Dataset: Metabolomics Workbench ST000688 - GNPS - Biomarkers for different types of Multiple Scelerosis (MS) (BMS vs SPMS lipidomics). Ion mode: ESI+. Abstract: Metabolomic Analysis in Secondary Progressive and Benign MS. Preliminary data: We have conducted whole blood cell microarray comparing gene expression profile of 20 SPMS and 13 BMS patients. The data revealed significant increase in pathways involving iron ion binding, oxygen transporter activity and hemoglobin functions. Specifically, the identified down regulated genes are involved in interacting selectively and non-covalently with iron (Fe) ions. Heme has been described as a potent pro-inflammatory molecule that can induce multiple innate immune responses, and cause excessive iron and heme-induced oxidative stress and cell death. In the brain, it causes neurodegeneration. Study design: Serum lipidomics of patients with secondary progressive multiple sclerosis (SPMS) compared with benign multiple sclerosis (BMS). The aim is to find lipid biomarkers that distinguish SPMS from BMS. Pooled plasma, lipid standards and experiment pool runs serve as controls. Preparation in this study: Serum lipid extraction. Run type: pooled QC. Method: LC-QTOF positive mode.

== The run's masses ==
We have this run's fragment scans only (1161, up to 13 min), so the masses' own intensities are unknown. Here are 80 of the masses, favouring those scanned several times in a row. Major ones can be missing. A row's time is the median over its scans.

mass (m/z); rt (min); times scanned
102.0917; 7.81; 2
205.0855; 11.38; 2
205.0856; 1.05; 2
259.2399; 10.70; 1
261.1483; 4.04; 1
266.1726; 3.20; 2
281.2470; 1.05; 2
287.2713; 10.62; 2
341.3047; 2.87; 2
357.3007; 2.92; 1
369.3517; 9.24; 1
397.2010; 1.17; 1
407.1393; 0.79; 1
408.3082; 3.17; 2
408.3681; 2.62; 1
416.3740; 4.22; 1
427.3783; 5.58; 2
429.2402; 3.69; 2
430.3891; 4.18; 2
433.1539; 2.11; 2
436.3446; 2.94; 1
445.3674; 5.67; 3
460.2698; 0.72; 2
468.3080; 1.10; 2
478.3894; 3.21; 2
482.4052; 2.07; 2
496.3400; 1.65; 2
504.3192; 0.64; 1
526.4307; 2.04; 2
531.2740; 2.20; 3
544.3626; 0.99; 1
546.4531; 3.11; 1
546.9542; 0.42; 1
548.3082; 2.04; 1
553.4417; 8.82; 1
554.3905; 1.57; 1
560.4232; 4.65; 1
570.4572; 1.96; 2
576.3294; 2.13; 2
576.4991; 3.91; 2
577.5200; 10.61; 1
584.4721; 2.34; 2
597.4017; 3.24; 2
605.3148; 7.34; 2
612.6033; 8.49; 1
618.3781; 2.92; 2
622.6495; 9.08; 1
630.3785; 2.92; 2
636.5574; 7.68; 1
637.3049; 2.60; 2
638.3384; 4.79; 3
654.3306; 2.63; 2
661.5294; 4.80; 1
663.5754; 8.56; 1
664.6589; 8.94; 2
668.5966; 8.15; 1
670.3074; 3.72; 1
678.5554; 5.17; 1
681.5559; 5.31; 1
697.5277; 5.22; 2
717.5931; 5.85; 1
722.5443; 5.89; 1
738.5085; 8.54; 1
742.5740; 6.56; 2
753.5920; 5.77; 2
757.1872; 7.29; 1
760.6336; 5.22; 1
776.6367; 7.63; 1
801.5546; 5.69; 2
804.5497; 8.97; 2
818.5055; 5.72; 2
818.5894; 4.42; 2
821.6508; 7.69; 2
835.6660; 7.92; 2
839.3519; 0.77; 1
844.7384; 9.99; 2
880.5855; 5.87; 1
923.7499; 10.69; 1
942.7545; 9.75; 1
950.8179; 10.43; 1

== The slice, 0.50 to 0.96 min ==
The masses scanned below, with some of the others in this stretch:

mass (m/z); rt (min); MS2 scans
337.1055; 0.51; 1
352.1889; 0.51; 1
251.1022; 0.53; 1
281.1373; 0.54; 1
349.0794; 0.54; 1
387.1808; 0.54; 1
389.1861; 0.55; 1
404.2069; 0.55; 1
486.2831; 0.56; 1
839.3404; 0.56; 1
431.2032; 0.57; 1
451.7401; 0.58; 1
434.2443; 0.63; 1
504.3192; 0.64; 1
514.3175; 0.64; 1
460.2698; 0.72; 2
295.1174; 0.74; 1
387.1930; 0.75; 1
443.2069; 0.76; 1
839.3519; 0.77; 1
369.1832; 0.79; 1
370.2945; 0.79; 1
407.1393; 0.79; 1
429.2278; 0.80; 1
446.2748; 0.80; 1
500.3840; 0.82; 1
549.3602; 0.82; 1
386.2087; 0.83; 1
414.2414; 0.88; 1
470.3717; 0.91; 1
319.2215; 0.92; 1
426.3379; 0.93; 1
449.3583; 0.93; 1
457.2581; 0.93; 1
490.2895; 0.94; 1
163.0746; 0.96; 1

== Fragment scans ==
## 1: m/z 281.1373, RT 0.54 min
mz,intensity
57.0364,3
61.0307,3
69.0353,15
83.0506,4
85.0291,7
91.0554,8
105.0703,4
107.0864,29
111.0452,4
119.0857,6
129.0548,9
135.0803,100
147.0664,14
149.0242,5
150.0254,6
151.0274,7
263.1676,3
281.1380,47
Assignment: Assigned product ions: 135.0803 C9H11O+, 107.0864 C8H11+. Ion formula C15H21O5+; adduct and structure open.
Candidates for C15H22O6 [M+H-H2O]+, with the chance of each: 0.27 Cc1ccc(C2OC(CO)C(O)C(C(O)CO)O2)cc1C; 0.09 Cc1ccc(C2OCC(O)C(C(O)C(O)CO)O2)cc1C; 0.07 Cc1ccc(C2OCC(O)C(C(O)C(O)CO)O2)c(C)c1; 0.57 not listed

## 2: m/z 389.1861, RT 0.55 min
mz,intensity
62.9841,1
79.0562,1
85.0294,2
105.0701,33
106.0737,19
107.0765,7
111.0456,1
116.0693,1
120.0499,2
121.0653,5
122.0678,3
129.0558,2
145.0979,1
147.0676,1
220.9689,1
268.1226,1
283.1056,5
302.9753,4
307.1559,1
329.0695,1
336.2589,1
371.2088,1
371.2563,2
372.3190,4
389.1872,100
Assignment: Small ions: 121.0653 C8H9O+, 105.0701 C8H9+.

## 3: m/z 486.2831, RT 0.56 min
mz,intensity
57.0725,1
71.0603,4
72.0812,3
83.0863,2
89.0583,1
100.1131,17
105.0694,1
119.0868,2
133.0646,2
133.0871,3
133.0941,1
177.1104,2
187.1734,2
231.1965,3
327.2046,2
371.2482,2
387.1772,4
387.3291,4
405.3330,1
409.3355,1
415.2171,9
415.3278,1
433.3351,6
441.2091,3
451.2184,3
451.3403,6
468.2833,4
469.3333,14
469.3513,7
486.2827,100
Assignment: Small ions: 105.0694 C8H9+, 83.0863 C6H11+, 72.0812 C4H10N+, 71.0603 C3H7N2+.

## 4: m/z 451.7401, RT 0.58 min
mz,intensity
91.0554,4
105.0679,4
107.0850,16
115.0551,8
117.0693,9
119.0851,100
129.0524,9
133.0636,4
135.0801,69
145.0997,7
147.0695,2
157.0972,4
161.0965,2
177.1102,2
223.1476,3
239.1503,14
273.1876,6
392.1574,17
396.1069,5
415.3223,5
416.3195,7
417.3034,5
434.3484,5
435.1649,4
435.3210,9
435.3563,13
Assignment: Small ions: 119.0851 C9H11+, 117.0693 C9H9+, 115.0551 C9H7+, 107.0850 C8H11+.

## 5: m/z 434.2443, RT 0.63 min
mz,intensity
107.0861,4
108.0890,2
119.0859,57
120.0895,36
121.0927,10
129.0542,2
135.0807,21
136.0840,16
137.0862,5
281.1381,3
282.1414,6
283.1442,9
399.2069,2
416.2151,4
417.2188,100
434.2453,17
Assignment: Neutral losses: NH3 to 417.2188. Ion formula probably C26H32N3O3+. A better scan would help confirm this.

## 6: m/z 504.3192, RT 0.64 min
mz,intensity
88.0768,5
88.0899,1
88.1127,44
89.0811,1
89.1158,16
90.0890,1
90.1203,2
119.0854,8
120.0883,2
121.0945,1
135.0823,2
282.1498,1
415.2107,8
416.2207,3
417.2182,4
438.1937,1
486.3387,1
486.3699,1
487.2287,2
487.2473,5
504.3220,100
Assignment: Small ions: 119.0854 C9H11+, 88.1127 C5H14N+.

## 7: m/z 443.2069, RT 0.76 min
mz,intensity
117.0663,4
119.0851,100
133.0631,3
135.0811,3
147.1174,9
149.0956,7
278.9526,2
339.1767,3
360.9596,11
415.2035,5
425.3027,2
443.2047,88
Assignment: Small ions: 147.1174 C11H15+, 119.0851 C9H11+.

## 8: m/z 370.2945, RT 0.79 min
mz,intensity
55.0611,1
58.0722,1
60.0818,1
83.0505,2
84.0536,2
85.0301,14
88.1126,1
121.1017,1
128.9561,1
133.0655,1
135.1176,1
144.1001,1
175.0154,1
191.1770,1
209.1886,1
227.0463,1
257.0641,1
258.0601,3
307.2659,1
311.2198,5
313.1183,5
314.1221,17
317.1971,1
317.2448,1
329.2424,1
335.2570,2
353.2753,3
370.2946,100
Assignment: Neutral losses: H2O + NH3 to 335.2570, C3H9N to 311.2198. Ion formula probably C21H40NO4+. The call may need more than this one scan.

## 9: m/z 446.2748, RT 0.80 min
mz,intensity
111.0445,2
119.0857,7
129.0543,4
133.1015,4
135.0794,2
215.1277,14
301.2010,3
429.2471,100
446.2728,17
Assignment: Neutral losses: NH3 to 429.2471. Assigned ions: 429.2471 C22H37O8+, 215.1277 C11H19O4+, 129.0543 C6H9O3+, 119.0857 C9H11+. Tentatively CC1(C)COC(=O)CCCCC(=O)OCC(C)(C)COC(=O)CCCCC(=O)OC1 (C22H36O8, [M+NH4]+).
Candidates for C22H36O8 [M+NH4]+, with the chance of each: 0.68 CC1(C)COC(=O)CCCCC(=O)OCC(C)(C)COC(=O)CCCCC(=O)OC1; 0.32 not listed

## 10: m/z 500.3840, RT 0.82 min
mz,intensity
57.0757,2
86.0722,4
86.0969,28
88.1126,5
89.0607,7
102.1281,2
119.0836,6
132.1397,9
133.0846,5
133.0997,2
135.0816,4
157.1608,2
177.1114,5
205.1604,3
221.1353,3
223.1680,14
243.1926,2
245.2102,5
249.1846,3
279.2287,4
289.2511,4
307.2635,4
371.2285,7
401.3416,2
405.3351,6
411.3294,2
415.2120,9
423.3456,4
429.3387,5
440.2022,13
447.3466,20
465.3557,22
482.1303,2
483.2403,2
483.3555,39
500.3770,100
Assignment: Neutral losses: NH3 to 483.3555. Small ions: 102.1281 C6H16N+, 88.1126 C5H14N+, 86.0969 C5H12N+.

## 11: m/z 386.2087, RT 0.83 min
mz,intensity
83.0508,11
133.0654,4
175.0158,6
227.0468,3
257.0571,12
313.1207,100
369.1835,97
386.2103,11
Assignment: Ion formula probably C19H33NO5P+.

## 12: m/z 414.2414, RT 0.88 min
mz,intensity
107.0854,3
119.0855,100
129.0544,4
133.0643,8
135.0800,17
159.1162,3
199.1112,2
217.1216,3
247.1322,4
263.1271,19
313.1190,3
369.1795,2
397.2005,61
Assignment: Small ions: 119.0855 C9H11+. Tentative formulas, best first: C20H36N3O4S+ 0.11.

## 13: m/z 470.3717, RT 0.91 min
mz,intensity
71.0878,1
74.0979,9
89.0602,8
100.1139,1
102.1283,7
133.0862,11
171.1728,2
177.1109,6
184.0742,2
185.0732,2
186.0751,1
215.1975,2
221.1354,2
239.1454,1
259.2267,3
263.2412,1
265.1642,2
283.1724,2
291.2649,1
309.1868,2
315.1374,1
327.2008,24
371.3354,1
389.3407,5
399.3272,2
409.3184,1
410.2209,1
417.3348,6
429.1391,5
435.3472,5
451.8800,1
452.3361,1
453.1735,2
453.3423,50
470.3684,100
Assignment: Neutral losses: NH3 to 453.3423. Ion formula probably C23H52NO8+. The call may need more than this one scan.
Candidates for C23H48O8 [M+NH4]+, with the chance of each: 0.21 CCOCC(C)OCC(C)OCC(C)OCC(C)OCC(C)OCC(C)OCC(C)O; 0.06 CCOC(C)COC(C)COC(C)COC(C)COC(C)COC(C)COC(C)CO; 0.03 CC(C)OCC(C)OCC(C)OCC(C)OCC(C)OCC(C)OCC(C)OCCO (in silico); 0.70 not listed

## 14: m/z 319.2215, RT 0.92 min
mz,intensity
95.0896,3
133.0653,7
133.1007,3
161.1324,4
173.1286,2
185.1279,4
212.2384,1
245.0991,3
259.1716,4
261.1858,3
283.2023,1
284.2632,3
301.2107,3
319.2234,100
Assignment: Neutral losses: H2O to 301.2107. Small ions: 161.1324 C12H17+, 133.1007 C10H13+.

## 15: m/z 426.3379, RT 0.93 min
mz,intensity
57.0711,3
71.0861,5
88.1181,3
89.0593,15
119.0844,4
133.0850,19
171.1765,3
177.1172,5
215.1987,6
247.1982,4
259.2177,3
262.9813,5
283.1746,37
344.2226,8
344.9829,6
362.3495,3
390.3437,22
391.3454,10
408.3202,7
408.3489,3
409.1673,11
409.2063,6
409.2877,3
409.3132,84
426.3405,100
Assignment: Small ions: 89.0593 C4H9O2+, 71.0861 C5H11+.

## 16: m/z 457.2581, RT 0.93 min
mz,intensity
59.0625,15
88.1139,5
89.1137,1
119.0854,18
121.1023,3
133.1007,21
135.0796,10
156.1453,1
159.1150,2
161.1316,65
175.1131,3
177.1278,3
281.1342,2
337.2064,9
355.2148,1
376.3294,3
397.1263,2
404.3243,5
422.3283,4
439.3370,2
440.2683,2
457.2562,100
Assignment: Small ions: 161.1316 C12H17+, 133.1007 C10H13+, 119.0854 C9H11+.

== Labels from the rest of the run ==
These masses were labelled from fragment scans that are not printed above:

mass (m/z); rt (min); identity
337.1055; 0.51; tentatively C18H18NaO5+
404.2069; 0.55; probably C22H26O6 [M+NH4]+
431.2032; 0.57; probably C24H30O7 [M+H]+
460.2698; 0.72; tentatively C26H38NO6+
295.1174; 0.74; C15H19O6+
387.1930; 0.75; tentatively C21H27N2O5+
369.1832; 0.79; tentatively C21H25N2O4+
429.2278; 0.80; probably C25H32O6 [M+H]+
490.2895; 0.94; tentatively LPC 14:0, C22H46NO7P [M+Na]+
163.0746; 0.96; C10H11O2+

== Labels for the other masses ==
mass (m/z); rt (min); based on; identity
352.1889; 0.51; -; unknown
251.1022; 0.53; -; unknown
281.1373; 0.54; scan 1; C15H21O5+
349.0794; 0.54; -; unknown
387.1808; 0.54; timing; probably [M+H]+ of the molecule that gives 404.2069 (C22H26O6)
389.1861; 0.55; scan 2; unknown
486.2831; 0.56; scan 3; unknown
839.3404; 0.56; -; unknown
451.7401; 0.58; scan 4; unknown
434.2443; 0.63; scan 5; tentatively C26H32N3O3+
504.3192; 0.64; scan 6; unknown
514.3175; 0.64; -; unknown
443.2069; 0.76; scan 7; unknown
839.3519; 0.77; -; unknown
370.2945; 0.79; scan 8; tentatively C21H40NO4+
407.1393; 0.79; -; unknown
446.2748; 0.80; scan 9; tentatively CC1(C)COC(=O)CCCCC(=O)OCC(C)(C)COC(=O)CCCCC(=O)OC1, C22H36O8 [M+NH4]+, usually a lab contaminant
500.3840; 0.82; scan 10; unknown
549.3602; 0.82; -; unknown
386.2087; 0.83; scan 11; tentatively C19H33NO5P+
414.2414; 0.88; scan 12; unknown
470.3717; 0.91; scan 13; tentatively C23H52NO8+
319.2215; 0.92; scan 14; unknown
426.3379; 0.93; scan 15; unknown
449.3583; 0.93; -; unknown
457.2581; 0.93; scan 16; unknown

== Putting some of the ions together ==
- At 0.55 min, 2 masses probably come from one molecule, C22H26O6: 404.2069 [M+NH4]+ and 387.1808 [M+H]+.